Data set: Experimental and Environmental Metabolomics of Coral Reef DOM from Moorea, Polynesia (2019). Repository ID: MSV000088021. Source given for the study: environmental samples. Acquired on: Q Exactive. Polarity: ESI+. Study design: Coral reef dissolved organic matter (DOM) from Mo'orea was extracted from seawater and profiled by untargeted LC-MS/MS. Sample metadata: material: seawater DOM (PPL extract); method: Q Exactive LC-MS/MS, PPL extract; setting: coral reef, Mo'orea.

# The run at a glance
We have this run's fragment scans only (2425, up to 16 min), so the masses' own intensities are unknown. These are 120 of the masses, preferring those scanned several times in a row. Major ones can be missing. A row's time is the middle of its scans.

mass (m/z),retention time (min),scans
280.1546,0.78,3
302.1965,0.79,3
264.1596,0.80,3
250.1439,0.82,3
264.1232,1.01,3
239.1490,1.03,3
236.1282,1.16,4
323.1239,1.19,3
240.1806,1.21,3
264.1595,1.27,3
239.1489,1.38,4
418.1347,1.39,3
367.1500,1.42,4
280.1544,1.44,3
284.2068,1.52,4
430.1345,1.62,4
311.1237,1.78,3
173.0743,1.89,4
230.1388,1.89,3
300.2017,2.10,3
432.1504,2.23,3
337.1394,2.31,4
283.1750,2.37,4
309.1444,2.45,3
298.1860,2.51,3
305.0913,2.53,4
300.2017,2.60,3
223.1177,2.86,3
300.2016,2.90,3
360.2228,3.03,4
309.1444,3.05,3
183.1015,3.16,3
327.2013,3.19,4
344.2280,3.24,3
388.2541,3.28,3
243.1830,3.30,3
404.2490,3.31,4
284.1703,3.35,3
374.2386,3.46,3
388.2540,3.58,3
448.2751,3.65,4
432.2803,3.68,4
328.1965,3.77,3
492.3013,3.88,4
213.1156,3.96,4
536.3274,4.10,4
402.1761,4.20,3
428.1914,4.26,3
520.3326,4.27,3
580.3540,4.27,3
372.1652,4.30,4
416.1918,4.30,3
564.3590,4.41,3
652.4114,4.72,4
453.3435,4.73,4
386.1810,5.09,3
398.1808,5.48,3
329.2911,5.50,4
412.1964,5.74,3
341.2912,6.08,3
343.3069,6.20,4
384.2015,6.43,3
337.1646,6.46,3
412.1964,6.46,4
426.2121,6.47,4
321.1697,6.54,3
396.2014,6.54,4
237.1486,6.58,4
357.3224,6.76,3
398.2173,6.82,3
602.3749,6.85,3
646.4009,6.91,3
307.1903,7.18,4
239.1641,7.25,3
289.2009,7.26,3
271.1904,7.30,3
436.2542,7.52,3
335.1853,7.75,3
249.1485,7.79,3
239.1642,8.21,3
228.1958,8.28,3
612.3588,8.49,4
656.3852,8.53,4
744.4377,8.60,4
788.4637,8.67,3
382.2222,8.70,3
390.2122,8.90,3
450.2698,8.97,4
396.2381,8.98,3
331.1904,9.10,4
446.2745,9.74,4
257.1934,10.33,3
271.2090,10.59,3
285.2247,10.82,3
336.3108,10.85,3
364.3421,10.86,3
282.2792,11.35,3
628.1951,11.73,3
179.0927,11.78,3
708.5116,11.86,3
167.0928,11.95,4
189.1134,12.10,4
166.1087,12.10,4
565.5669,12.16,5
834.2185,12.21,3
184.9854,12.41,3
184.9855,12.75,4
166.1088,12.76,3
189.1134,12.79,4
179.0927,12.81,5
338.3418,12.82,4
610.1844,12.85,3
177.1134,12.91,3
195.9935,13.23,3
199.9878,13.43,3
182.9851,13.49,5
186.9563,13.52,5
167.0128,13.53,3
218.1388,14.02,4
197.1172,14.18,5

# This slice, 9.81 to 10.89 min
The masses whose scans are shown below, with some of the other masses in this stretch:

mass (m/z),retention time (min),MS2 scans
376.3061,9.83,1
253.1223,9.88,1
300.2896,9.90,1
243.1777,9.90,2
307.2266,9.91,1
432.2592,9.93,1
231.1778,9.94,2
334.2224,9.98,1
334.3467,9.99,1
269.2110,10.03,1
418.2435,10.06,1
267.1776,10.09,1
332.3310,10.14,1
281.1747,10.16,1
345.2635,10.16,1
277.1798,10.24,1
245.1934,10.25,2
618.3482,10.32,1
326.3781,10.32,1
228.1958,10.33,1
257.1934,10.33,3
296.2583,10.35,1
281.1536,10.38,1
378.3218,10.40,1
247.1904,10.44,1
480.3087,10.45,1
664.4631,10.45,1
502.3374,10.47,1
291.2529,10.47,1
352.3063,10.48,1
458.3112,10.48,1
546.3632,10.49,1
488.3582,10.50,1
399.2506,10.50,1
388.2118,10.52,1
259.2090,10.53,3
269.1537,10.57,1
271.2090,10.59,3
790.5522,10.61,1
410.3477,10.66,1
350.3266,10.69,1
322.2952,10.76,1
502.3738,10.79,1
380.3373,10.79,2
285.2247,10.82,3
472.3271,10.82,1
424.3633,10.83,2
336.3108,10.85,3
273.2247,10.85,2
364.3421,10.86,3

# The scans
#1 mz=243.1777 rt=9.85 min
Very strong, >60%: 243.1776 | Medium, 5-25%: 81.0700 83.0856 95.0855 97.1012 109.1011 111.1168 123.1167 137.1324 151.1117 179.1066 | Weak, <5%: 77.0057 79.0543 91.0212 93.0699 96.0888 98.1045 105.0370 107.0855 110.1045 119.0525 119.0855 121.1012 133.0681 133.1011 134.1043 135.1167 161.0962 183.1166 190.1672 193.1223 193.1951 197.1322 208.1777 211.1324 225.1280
C14H27OS+; most likely C14H26OS as [M+H]+. No structure assigned. Estimated probability 0.75.
Assigned peaks: 243.1776: precursor | 193.1951: C14H25+ (H2OS lost) | 151.1117: C10H15O+ | 137.1324: C10H17+ | 135.1167: C10H15+ | 133.1011: C10H13+ | 133.0681: C6H13OS+ | 123.1167: C9H15+ | 121.1012: C9H13+ | 119.0855: C9H11+ | 119.0525: C5H11OS+ | 111.1168: C8H15+ | 109.1011: C8H13+ | 107.0855: C8H11+ | 105.0370: C4H9OS+ | 97.1012: C7H13+ | 95.0855: C7H11+ | 93.0699: C7H9+ | 91.0212: C3H7OS+ | 83.0856: C6H11+ | 81.0700: C6H9+ | 79.0543: C6H7+ | 77.0057: C2H5OS+

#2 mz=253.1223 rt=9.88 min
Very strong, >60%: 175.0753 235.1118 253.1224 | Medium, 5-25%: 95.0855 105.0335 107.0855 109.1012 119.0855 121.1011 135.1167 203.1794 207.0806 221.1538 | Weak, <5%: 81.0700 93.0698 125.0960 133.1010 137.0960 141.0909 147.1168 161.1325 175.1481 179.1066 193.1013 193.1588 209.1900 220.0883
C17H17O2+; most likely C17H16O2 as [M+H]+. No structure assigned. Estimated probability 0.94.
Assigned peaks: 253.1224: precursor | 235.1118: C17H15O+ (H2O lost) | 207.0806: C15H11O+ (C2H6O lost) | 175.0753: C11H11O2+ (C6H6 lost) | 137.0960: C9H13O+ | 133.1010: C10H13+ | 121.1011: C9H13+ | 119.0855: C9H11+ | 107.0855: C8H11+ | 105.0335: C7H5O+ | 95.0855: C7H11+ | 81.0700: C6H9+

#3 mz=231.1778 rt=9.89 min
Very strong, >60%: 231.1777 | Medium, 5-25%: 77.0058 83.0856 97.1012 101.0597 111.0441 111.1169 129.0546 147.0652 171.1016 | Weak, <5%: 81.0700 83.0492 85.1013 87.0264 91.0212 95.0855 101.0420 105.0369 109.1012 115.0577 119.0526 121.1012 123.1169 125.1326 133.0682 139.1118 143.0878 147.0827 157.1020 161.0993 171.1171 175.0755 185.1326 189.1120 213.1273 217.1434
C13H27OS+; most likely C13H26OS as [M+H]+. No structure assigned. A better scan would help confirm this. Estimated probability 0.90.
Assigned peaks: 231.1777: precursor | 161.0993: C8H17OS+ (C5H10 lost) | 139.1118: C9H15O+ | 133.0682: C6H13OS+ (C7H14 lost) | 125.1326: C9H17+ | 123.1169: C9H15+ | 121.1012: C9H13+ | 119.0526: C5H11OS+ | 115.0577: C6H11S+ | 111.1169: C8H15+ | 109.1012: C8H13+ | 105.0369: C4H9OS+ | 101.0420: C5H9S+ | 97.1012: C7H13+ | 95.0855: C7H11+ | 91.0212: C3H7OS+ | 87.0264: C4H7S+ | 85.1013: C6H13+ | 83.0856: C6H11+ | 83.0492: C5H7O+ | 81.0700: C6H9+ | 77.0058: C2H5OS+

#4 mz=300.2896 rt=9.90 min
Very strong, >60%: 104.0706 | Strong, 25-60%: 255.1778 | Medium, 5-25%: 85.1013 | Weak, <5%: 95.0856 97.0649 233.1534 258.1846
Fragments with one fitting formula: 104.0706 C4H10NO2+, 85.1013 C6H13+.

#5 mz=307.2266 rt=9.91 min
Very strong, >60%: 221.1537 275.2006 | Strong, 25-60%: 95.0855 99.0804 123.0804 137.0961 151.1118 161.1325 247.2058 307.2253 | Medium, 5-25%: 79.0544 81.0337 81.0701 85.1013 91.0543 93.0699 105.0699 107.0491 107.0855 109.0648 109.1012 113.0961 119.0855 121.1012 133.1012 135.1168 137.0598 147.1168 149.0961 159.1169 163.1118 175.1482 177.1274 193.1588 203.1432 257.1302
Composition C19H31O3+; not identified further. Estimated probability 1.00.
Assigned peaks: 307.2253: precursor | 275.2006: C18H27O2+ (CH4O lost) | 247.2058: C17H27O+ (C2H4O2 lost) | 221.1537: C14H21O2+ (C5H10O lost) | 203.1432: C14H19O+ | 193.1588: C13H21O+ | 177.1274: C12H17O+ | 175.1482: C13H19+ | 163.1118: C11H15O+ | 161.1325: C12H17+ | 159.1169: C12H15+ | 151.1118: C10H15O+ | 149.0961: C10H13O+ | 147.1168: C11H15+ | 137.0961: C9H13O+ | 137.0598: C8H9O2+ | 135.1168: C10H15+ | 133.1012: C10H13+ | 123.0804: C8H11O+ | 121.1012: C9H13+ | 119.0855: C9H11+ | 113.0961: C7H13O+ | 109.1012: C8H13+ | 109.0648: C7H9O+ | 107.0855: C8H11+ | 107.0491: C7H7O+ | 105.0699: C8H9+ | 99.0804: C6H11O+ | 95.0855: C7H11+ | 93.0699: C7H9+ | 91.0543: C7H7+ | 85.1013: C6H13+ | 81.0701: C6H9+ | 81.0337: C5H5O+ | 79.0544: C6H7+

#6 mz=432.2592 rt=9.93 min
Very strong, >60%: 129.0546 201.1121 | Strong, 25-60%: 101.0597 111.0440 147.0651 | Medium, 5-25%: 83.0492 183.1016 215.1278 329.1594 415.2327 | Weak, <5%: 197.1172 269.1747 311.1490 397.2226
C21H38NO8+; most likely C21H34O8 as [M+NH4]+. No structure assigned. Estimated probability 0.99.
Assigned peaks: 415.2327: C21H35O8+ (NH3 lost) | 329.1594: C16H25O7+ | 269.1747: C15H25O4+ | 215.1278: C11H19O4+ | 201.1121: C10H17O4+ | 197.1172: C11H17O3+ | 183.1016: C10H15O3+ | 147.0651: C6H11O4+ | 129.0546: C6H9O3+ | 111.0440: C6H7O2+ | 101.0597: C5H9O2+ | 83.0492: C5H7O+

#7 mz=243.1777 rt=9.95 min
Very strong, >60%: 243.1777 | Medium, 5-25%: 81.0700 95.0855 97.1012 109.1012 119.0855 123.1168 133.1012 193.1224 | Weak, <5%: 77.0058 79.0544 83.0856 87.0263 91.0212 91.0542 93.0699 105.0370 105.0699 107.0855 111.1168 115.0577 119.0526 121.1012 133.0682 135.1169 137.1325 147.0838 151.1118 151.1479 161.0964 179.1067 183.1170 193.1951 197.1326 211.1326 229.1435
C14H27OS+; most likely C14H26OS as [M+H]+. No structure assigned. A better scan would help confirm this. Estimated probability 0.73.
Assigned peaks: 243.1777: precursor | 193.1951: C14H25+ (H2OS lost) | 151.1479: C11H19+ (C3H8OS lost) | 151.1118: C10H15O+ | 147.0838: C7H15OS+ (C7H12 lost) | 137.1325: C10H17+ | 135.1169: C10H15+ | 133.1012: C10H13+ | 133.0682: C6H13OS+ | 123.1168: C9H15+ | 121.1012: C9H13+ | 119.0855: C9H11+ | 119.0526: C5H11OS+ | 115.0577: C6H11S+ | 111.1168: C8H15+ | 109.1012: C8H13+ | 107.0855: C8H11+ | 105.0699: C8H9+ | 105.0370: C4H9OS+ | 97.1012: C7H13+ | 95.0855: C7H11+ | 93.0699: C7H9+ | 91.0542: C7H7+ | 91.0212: C3H7OS+ | 87.0263: C4H7S+ | 83.0856: C6H11+ | 81.0700: C6H9+ | 79.0544: C6H7+ | 77.0058: C2H5OS+

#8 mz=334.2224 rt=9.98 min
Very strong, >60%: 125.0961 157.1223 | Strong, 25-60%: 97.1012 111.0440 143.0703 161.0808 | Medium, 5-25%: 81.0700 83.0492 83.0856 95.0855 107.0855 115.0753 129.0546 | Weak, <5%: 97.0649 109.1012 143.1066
Composition C16H32NO6+; not identified further. Estimated probability 1.00.
Assigned peaks: 161.0808: C7H13O4+ | 157.1223: C9H17O2+ | 143.0703: C7H11O3+ | 129.0546: C6H9O3+ | 125.0961: C8H13O+ | 115.0753: C6H11O2+ | 111.0440: C6H7O2+ | 109.1012: C8H13+ | 107.0855: C8H11+ | 97.1012: C7H13+ | 95.0855: C7H11+ | 83.0856: C6H11+ | 83.0492: C5H7O+ | 81.0700: C6H9+

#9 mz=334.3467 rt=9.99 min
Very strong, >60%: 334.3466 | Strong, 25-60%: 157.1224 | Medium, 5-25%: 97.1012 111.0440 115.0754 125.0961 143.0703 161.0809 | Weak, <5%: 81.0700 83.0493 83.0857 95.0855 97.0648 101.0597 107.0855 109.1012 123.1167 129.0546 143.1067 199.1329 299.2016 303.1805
Fragments with one fitting formula: 129.0546 C6H9O3+, 125.0961 C8H13O+, 123.1167 C9H15+, 115.0754 C6H11O2+, 111.0440 C6H7O2+, 109.1012 C8H13+, 107.0855 C8H11+, 97.1012 C7H13+, 95.0855 C7H11+, 83.0857 C6H11+, 83.0493 C5H7O+, 81.0700 C6H9+.

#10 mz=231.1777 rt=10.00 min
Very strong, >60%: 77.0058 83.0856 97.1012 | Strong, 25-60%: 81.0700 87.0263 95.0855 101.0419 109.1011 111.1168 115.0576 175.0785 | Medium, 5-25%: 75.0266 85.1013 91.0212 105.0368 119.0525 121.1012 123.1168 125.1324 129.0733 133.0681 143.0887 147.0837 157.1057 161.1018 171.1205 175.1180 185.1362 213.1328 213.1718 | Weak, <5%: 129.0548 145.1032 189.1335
Formula candidates: C13H27OS+, score 0.76. The first would be C13H26OS as [M+H]+. Under C13H27OS+: fragment formulas: 185.1362 C11H21S+, 171.1205 C10H19S+, 147.0837 C7H15OS+, 143.0887 C8H15S+, 133.0681 C6H13OS+, 129.0733 C7H13S+, 125.1324 C9H17+, 123.1168 C9H15+, 121.1012 C9H13+, 119.0525 C5H11OS+, 115.0576 C6H11S+, 111.1168 C8H15+, 109.1011 C8H13+, 105.0368 C4H9OS+, 101.0419 C5H9S+, 97.1012 C7H13+, 95.0855 C7H11+, 91.0212 C3H7OS+, 87.0263 C4H7S+, 85.1013 C6H13+, 83.0856 C6H11+, 81.0700 C6H9+, 77.0058 C2H5OS+, 75.0266 C3H7S+.

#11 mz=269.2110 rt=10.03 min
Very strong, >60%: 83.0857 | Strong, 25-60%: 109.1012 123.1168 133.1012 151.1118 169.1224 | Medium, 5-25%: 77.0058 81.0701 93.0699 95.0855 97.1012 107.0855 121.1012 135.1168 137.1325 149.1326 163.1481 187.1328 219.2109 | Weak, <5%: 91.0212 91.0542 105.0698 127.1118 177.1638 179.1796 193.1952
Composition C16H29O3+; not identified further. Estimated probability 0.99.
Assigned peaks: 187.1328: C10H19O3+ (C6H10 lost) | 169.1224: C10H17O2+ | 163.1481: C12H19+ | 151.1118: C10H15O+ | 149.1326: C11H17+ | 137.1325: C10H17+ | 135.1168: C10H15+ | 133.1012: C10H13+ | 123.1168: C9H15+ | 121.1012: C9H13+ | 109.1012: C8H13+ | 107.0855: C8H11+ | 97.1012: C7H13+ | 95.0855: C7H11+ | 93.0699: C7H9+ | 83.0857: C6H11+ | 81.0701: C6H9+

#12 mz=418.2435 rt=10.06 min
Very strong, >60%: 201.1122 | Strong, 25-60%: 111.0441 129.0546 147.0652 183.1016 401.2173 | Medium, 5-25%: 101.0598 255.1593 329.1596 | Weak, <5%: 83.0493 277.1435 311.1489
Tentative: (AA-BD)2 cylic (C20H32O8, [M+NH4]+), O=C1CCCCC(=O)OCCCCOC(=O)CCCCC(=O)OCCCCO1, or a close isomer.
Assigned peaks: 401.2173: C20H33O8+ (NH3 lost) | 255.1593: C14H23O4+ | 201.1122: C10H17O4+ | 183.1016: C10H15O3+ | 147.0652: C6H11O4+ | 129.0546: C6H9O3+ | 111.0441: C6H7O2+ | 101.0598: C5H9O2+ | 83.0493: C5H7O+

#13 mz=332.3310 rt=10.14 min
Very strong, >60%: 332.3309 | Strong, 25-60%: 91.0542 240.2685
Benzyl-dimethyl-tetradecylammonium, CCCCCCCCCCCCCC[N+](C)(C)Cc1ccccc1 or a close isomer (C23H42N, [M]+). Estimated probability 0.97. Likely class: Benzene and substituted derivatives.
Assigned peaks: 332.3309: precursor | 240.2685: C16H34N+ (C7H8 lost) | 91.0542: C7H7+

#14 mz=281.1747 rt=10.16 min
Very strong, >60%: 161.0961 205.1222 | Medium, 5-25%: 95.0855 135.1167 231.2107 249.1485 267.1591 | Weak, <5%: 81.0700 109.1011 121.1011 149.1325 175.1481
C16H25O4+; most likely C16H24O4 as [M+H]+. No structure assigned. Estimated probability 0.95.
Assigned peaks: 267.1591: C15H23O4+ (CH2 lost) | 249.1485: C15H21O3+ (CH4O lost) | 205.1222: C13H17O2+ (C3H8O2 lost) | 161.0961: C11H13O+ | 135.1167: C10H15+ | 121.1011: C9H13+ | 109.1011: C8H13+ | 95.0855: C7H11+

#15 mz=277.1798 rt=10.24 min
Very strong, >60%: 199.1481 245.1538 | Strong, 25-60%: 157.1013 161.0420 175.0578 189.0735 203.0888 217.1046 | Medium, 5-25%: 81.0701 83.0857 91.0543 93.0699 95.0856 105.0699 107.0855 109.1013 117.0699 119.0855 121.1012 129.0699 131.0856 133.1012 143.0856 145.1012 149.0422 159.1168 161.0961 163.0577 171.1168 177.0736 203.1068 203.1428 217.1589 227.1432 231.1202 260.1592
Composition C17H25O3+; not identified further. Estimated probability 1.00.
Assigned peaks: 245.1538: C16H21O2+ (CH4O lost) | 227.1432: C16H19O+ | 217.1589: C15H21O+ (C2H4O2 lost) | 203.1428: C14H19O+ (C3H6O2 lost) | 203.1068: C13H15O2+ (C4H10O lost) | 199.1481: C15H19+ (C2H6O3 lost) | 171.1168: C13H15+ | 161.0961: C11H13O+ | 159.1168: C12H15+ | 157.1013: C12H13+ | 145.1012: C11H13+ | 143.0856: C11H11+ | 133.1012: C10H13+ | 131.0856: C10H11+ | 129.0699: C10H9+ | 121.1012: C9H13+ | 119.0855: C9H11+ | 117.0699: C9H9+ | 109.1013: C8H13+ | 107.0855: C8H11+ | 105.0699: C8H9+ | 95.0856: C7H11+ | 93.0699: C7H9+ | 91.0543: C7H7+ | 83.0857: C6H11+ | 81.0701: C6H9+

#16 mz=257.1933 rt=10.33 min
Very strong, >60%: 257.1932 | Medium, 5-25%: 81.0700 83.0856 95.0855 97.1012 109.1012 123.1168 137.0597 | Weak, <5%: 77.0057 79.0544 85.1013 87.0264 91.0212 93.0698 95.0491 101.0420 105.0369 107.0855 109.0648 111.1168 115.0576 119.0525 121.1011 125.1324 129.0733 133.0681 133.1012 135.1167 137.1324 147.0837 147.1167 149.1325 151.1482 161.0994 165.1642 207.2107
C15H29OS+; most likely C15H28OS as [M+H]+. No structure assigned. Estimated probability 0.89.
Assigned peaks: 257.1932: precursor | 207.2107: C15H27+ (H2OS lost) | 165.1642: C12H21+ (C3H8OS lost) | 161.0994: C8H17OS+ (C7H12 lost) | 151.1482: C11H19+ | 149.1325: C11H17+ | 147.0837: C7H15OS+ | 137.1324: C10H17+ | 135.1167: C10H15+ | 133.1012: C10H13+ | 133.0681: C6H13OS+ | 129.0733: C7H13S+ | 125.1324: C9H17+ | 123.1168: C9H15+ | 121.1011: C9H13+ | 119.0525: C5H11OS+ | 115.0576: C6H11S+ | 111.1168: C8H15+ | 109.1012: C8H13+ | 109.0648: C7H9O+ | 107.0855: C8H11+ | 105.0369: C4H9OS+ | 101.0420: C5H9S+ | 97.1012: C7H13+ | 95.0855: C7H11+ | 95.0491: C6H7O+ | 93.0698: C7H9+ | 91.0212: C3H7OS+ | 87.0264: C4H7S+ | 85.1013: C6H13+ | 83.0856: C6H11+ | 81.0700: C6H9+ | 79.0544: C6H7+ | 77.0057: C2H5OS+

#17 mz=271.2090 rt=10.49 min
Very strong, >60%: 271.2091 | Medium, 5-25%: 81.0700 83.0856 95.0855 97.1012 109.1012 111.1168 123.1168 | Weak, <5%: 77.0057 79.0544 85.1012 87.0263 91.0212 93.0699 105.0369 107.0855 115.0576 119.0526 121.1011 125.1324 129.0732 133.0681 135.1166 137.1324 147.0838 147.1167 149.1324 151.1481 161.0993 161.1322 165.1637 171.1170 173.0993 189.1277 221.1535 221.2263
C16H31OS+; most likely C16H30OS as [M+H]+. No structure assigned. Estimated probability 0.88.
Assigned peaks: 271.2091: precursor | 221.2263: C16H29+ (H2OS lost) | 173.0993: C9H17OS+ (C7H14 lost) | 165.1637: C12H21+ | 161.0993: C8H17OS+ | 151.1481: C11H19+ | 149.1324: C11H17+ | 147.1167: C11H15+ | 147.0838: C7H15OS+ | 137.1324: C10H17+ | 135.1166: C10H15+ | 133.0681: C6H13OS+ | 129.0732: C7H13S+ | 125.1324: C9H17+ | 123.1168: C9H15+ | 121.1011: C9H13+ | 119.0526: C5H11OS+ | 115.0576: C6H11S+ | 111.1168: C8H15+ | 109.1012: C8H13+ | 107.0855: C8H11+ | 105.0369: C4H9OS+ | 97.1012: C7H13+ | 95.0855: C7H11+ | 93.0699: C7H9+ | 91.0212: C3H7OS+ | 87.0263: C4H7S+ | 85.1012: C6H13+ | 83.0856: C6H11+ | 81.0700: C6H9+ | 79.0544: C6H7+ | 77.0057: C2H5OS+

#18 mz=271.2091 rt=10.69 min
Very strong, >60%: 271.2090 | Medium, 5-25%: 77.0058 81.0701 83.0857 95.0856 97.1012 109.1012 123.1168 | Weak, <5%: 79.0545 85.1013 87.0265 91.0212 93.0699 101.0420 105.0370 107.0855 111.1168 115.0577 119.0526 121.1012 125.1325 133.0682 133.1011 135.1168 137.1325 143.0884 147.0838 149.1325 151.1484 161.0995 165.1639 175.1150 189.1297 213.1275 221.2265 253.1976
C16H31OS+; most likely C16H30OS as [M+H]+. No structure assigned. Estimated probability 0.88.
Assigned peaks: 271.2090: precursor | 253.1976: C16H29S+ (H2O lost) | 221.2265: C16H29+ (H2OS lost) | 175.1150: C9H19OS+ (C7H12 lost) | 165.1639: C12H21+ | 161.0995: C8H17OS+ | 151.1484: C11H19+ | 149.1325: C11H17+ | 147.0838: C7H15OS+ | 143.0884: C8H15S+ | 137.1325: C10H17+ | 135.1168: C10H15+ | 133.1011: C10H13+ | 133.0682: C6H13OS+ | 125.1325: C9H17+ | 123.1168: C9H15+ | 121.1012: C9H13+ | 119.0526: C5H11OS+ | 115.0577: C6H11S+ | 111.1168: C8H15+ | 109.1012: C8H13+ | 107.0855: C8H11+ | 105.0370: C4H9OS+ | 101.0420: C5H9S+ | 97.1012: C7H13+ | 95.0856: C7H11+ | 93.0699: C7H9+ | 91.0212: C3H7OS+ | 87.0265: C4H7S+ | 85.1013: C6H13+ | 83.0857: C6H11+ | 81.0701: C6H9+ | 79.0545: C6H7+ | 77.0058: C2H5OS+

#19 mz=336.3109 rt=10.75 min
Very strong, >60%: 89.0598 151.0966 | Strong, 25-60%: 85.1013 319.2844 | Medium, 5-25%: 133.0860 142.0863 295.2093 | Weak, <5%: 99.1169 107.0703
[M+NH4]+ of C18H38O4; probably Triethylene Glycol Monododecyl Ether, CCCCCCCCCCCCOCCOCCOCCO or a near isomer. Estimated probability 0.72.
Assigned peaks: 319.2844: C18H39O4+ (NH3 lost) | 151.0966: C6H15O4+ | 107.0703: C4H11O3+ | 85.1013: C6H13+

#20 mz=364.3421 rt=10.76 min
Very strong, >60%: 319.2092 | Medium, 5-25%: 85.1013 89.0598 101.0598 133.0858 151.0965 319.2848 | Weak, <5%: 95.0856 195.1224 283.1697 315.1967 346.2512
Ion formula probably C20H46NO4+.

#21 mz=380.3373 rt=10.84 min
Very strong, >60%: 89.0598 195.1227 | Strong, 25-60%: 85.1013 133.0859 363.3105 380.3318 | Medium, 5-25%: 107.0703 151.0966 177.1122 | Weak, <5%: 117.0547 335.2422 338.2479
[M+NH4]+ of C20H42O5; probably 3,6,9,12-Tetraoxatetracosan-1-ol, CCCCCCCCCCCCOCCOCCOCCOCCO or a near isomer. Estimated probability 0.83.
Assigned peaks: 363.3105: C20H43O5+ (NH3 lost) | 195.1227: C8H19O5+ | 151.0966: C6H15O4+ | 107.0703: C4H11O3+ | 85.1013: C6H13+

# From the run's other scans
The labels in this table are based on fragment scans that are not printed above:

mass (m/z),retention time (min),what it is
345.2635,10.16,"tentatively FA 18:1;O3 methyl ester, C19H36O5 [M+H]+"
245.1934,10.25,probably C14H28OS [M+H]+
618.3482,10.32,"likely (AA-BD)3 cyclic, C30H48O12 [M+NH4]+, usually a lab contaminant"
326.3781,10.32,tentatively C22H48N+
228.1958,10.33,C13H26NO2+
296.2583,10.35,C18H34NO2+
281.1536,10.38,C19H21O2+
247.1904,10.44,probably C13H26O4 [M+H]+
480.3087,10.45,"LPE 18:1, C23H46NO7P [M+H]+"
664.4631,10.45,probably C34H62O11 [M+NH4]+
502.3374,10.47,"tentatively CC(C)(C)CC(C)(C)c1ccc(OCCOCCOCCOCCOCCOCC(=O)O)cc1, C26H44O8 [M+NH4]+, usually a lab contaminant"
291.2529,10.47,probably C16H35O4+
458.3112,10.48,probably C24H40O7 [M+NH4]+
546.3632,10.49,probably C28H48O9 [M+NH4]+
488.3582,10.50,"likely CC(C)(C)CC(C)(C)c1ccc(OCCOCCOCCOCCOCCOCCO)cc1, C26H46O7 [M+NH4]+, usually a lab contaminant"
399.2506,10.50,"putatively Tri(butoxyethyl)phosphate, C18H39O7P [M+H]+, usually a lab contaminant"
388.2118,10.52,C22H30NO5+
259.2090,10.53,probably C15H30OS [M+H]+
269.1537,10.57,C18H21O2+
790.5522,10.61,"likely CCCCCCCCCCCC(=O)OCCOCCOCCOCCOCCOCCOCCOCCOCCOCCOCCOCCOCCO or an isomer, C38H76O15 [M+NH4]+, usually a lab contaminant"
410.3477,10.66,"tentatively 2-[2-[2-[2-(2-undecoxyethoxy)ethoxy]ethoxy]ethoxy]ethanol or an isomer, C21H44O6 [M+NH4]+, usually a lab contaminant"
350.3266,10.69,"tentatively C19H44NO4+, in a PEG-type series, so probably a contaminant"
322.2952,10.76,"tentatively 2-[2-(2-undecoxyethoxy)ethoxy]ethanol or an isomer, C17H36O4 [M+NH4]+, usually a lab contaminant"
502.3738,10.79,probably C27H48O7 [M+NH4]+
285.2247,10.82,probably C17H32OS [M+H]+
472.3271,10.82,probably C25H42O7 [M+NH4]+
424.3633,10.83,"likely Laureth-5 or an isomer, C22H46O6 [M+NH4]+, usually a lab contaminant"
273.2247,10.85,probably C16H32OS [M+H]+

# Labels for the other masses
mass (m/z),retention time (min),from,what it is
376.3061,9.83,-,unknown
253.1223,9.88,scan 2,probably C17H16O2 [M+H]+
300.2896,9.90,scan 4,unknown
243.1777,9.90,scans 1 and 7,probably C14H26OS [M+H]+
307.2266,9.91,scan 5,C19H31O3+
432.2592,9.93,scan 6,probably C21H34O8 [M+NH4]+
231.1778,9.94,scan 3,probably C13H26OS [M+H]+
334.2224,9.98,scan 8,C16H32NO6+
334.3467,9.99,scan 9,unknown
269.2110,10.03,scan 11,C16H29O3+
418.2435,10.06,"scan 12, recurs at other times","tentatively (AA-BD)2 cylic or an isomer, C20H32O8 [M+NH4]+, usually a lab contaminant (perhaps background, or a peak's tail)"
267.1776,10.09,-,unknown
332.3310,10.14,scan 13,"Benzyl-dimethyl-tetradecylammonium or an isomer, C23H42N [M]+, usually a lab contaminant"
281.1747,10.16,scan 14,probably C16H24O4 [M+H]+
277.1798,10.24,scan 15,C17H25O3+
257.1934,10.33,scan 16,probably C15H28OS [M+H]+
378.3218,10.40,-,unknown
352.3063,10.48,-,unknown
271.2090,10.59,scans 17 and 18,probably C16H30OS [M+H]+
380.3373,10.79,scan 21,"likely 3,6,9,12-Tetraoxatetracosan-1-ol or an isomer, C20H42O5 [M+NH4]+, usually a lab contaminant"
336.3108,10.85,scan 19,"likely Triethylene Glycol Monododecyl Ether or an isomer, C18H38O4 [M+NH4]+, usually a lab contaminant"
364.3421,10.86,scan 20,"tentatively C20H46NO4+, in a PEG-type series, so probably a contaminant"